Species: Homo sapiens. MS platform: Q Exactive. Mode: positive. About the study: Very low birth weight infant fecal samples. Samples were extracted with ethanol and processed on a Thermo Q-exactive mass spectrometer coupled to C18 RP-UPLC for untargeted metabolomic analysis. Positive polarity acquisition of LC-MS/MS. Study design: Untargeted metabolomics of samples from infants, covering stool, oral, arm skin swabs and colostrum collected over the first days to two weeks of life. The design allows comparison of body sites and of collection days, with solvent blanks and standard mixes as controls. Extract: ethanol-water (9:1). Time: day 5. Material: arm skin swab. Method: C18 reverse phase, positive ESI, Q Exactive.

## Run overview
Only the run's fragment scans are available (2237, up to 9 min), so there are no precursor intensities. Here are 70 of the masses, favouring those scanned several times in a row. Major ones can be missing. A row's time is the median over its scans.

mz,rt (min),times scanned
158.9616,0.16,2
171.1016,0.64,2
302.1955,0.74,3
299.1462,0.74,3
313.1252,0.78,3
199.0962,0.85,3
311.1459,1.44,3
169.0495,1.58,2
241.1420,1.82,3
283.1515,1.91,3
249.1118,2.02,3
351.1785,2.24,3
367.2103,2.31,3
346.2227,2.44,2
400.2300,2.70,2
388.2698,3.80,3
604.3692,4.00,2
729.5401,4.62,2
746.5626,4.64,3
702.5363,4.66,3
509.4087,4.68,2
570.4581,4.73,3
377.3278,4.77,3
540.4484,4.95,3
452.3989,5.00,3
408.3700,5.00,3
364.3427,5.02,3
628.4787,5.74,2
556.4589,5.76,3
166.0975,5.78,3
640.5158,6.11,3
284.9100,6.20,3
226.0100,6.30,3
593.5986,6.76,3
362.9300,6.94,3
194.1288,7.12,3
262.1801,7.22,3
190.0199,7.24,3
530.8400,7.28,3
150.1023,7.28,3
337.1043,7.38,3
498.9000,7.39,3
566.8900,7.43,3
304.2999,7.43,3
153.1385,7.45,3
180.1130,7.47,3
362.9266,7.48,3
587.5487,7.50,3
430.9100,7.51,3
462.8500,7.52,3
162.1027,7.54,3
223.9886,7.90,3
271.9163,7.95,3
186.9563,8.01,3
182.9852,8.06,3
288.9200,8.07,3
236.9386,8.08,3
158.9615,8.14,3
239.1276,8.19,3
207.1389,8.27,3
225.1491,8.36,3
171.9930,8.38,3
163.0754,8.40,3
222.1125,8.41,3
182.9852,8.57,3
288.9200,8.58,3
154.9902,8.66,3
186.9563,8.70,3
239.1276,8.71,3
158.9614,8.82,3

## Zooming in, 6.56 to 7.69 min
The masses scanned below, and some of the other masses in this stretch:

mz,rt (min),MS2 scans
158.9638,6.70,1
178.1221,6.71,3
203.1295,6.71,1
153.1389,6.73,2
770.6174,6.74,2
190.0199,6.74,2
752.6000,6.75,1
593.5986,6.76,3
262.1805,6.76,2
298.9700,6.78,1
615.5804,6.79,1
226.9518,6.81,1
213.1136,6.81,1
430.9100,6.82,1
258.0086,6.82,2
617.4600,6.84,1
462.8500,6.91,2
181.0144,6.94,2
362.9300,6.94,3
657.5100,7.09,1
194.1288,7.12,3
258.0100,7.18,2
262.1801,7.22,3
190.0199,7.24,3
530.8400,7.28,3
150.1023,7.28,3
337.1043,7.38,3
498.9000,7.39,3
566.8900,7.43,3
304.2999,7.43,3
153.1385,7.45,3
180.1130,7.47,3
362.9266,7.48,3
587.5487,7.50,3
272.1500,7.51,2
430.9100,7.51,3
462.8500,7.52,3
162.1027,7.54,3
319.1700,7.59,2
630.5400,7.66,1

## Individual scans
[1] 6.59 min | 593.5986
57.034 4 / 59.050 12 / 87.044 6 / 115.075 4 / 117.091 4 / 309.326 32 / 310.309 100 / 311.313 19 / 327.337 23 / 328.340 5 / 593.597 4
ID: Likely CCCCCCCCCCCCCCCCCC(=O)NCCNC(=O)CCCCCCCCCCCCCCCCC or a close isomer (C38H76N2O2, [M+H]+). Confidence 0.75.

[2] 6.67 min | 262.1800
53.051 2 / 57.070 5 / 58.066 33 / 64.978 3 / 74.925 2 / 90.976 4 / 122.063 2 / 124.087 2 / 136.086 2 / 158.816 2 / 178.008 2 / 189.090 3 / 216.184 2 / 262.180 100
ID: Best ion formula, uncertain: C16H24NO2+. Confidence 0.64.
Ranked candidates for C16H23NO2 [M+H]+:
(2,2,6,6-tetramethylpiperidin-4-yl) benzoate, CC1(C)CC(OC(=O)c2ccccc2)CC(C)(C)N1 (14%)
not listed (86%)

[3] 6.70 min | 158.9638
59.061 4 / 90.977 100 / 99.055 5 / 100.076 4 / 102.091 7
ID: Reads as salt cluster ion. Confidence 0.80.

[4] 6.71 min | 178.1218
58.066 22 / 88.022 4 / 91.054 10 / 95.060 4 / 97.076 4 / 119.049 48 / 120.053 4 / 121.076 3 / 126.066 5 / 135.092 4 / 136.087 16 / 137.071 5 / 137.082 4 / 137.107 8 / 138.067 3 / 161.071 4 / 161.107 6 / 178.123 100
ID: Losses from the precursor: C3H9N to 119.049. C11H16NO+; most likely C11H16NO as [M]+. No structure assigned. A better scan would help confirm this. Confidence 0.72.
Ranked candidates for C11H16NO [M]+:
trimethyl(phenacyl)azanium, C[N+](C)(C)CC(=O)c1ccccc1 (26%)
(3-formylphenyl)methyl-trimethylazanium, C[N+](C)(C)Cc1cccc(C=O)c1 (3%)
(2-formylphenyl)methyl-trimethylazanium, C[N+](C)(C)Cc1ccccc1C=O (3%)
not listed (68%)

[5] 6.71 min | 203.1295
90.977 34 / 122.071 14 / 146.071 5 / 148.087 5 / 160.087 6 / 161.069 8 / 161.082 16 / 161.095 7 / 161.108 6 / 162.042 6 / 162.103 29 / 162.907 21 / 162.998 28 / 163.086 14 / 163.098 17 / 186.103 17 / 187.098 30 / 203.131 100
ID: Losses from the precursor: NH3 to 186.103, C3H6 to 161.082.

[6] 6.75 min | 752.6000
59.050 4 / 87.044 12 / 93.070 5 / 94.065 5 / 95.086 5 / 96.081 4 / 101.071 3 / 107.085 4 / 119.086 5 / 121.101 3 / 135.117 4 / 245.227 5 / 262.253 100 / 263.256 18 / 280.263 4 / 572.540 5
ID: Probably HexCer 38:3;O2, C44H81NO8, as [M+H]+. Confidence 0.73.

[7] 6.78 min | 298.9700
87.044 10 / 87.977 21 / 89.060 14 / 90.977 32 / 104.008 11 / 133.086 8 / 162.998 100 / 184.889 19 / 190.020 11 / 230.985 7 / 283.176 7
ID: By mass alone: 89.060 C4H9O2+, 87.044 C4H7O2+.

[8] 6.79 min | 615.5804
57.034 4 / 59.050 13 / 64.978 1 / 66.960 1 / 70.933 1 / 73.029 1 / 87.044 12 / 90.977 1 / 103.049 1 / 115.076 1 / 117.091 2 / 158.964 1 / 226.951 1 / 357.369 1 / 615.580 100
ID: This mass peaks at the same time as that of scan 1, and together they fit one molecule, C38H76N2O2, as [M+H]+ there and [M+Na]+ here. Likely CCCCCCCCCCCCCCCCCC(=O)NCCNC(=O)CCCCCCCCCCCCCCCCC or a close isomer (C38H76N2O2, [M+Na]+). This ion alone may not settle the call. Confidence 0.70.

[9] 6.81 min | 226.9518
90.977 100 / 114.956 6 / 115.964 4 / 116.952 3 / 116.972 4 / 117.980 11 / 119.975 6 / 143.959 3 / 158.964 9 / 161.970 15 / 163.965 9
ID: Reads as salt cluster ion. Confidence 0.80.

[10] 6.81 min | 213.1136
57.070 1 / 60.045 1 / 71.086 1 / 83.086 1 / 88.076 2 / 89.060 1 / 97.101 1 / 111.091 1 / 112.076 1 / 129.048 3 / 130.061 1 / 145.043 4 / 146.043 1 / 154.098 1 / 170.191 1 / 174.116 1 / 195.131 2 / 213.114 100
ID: Best ion formula, uncertain: C12H13N4+. This ion alone may not settle the call.

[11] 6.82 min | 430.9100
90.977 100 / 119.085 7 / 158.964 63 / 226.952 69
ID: Reads as salt cluster ion. Confidence 0.80.

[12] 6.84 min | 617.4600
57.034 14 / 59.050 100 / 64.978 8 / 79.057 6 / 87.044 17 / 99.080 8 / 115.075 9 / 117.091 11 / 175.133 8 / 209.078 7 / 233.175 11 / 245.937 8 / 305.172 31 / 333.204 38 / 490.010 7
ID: By mass alone: 87.044 C4H7O2+, 59.050 C3H7O+, 57.034 C3H5O+. Formula candidates: C32H66NaO9+ 0.20.

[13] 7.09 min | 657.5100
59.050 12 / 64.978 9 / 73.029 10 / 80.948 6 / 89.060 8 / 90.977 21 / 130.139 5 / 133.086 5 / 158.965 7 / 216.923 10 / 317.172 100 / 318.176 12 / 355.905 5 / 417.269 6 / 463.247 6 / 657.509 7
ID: By mass alone: 89.060 C4H9O2+, 73.029 C3H5O2+, 59.050 C3H7O+.

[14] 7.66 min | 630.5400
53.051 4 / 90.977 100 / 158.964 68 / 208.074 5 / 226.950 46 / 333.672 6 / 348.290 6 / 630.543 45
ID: The ion is C38H73NNaO4+. This ion alone may not settle the call. Much of the strong signal is not assigned to this ion.

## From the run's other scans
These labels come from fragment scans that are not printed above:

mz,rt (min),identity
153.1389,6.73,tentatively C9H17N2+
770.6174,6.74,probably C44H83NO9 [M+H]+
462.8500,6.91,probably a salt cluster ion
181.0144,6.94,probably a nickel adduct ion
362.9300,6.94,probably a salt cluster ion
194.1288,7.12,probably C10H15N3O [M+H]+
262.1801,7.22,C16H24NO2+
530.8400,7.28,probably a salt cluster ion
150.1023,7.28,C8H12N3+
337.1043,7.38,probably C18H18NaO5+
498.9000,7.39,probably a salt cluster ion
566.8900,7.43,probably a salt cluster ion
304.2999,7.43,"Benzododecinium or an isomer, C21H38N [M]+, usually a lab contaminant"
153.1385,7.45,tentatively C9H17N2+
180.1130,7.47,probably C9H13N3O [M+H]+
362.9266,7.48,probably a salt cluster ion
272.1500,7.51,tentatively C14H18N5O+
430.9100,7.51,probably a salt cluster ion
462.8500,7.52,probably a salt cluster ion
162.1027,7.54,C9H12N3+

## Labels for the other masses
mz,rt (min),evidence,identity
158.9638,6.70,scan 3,probably a salt cluster ion
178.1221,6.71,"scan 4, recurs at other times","probably C11H16NO [M]+ (perhaps background, or a peak's tail)"
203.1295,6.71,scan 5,unassigned
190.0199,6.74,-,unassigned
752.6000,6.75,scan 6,"likely HexCer 38:3;O2, C44H81NO8 [M+H]+"
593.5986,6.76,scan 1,"likely CCCCCCCCCCCCCCCCCC(=O)NCCNC(=O)CCCCCCCCCCCCCCCCC or an isomer, C38H76N2O2 [M+H]+, usually a lab contaminant"
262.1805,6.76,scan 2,tentatively C16H24NO2+
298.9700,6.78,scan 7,unassigned
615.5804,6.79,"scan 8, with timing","probably [M+Na]+ of the molecule that gives 593.5986 (C38H76N2O2), usually a lab contaminant"
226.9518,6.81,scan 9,probably a salt cluster ion
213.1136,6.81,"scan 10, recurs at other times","tentatively C12H13N4+ (perhaps background, or a peak's tail)"
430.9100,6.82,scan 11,probably a salt cluster ion
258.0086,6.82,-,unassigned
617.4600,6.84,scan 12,unassigned
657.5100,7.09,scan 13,unassigned
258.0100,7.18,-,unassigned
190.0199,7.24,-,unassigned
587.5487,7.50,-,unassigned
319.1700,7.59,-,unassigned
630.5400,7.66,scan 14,probably C38H73NNaO4+ (the spectrum may be mixed)

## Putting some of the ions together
- At 6.76 min, 2 masses probably come from one molecule, likely CCCCCCCCCCCCCCCCCC(=O)NCCNC(=O)CCCCCCCCCCCCCCCCC or an isomer (C38H76N2O2), usually a lab contaminant: 593.5986 [M+H]+ and 615.5804 [M+Na]+.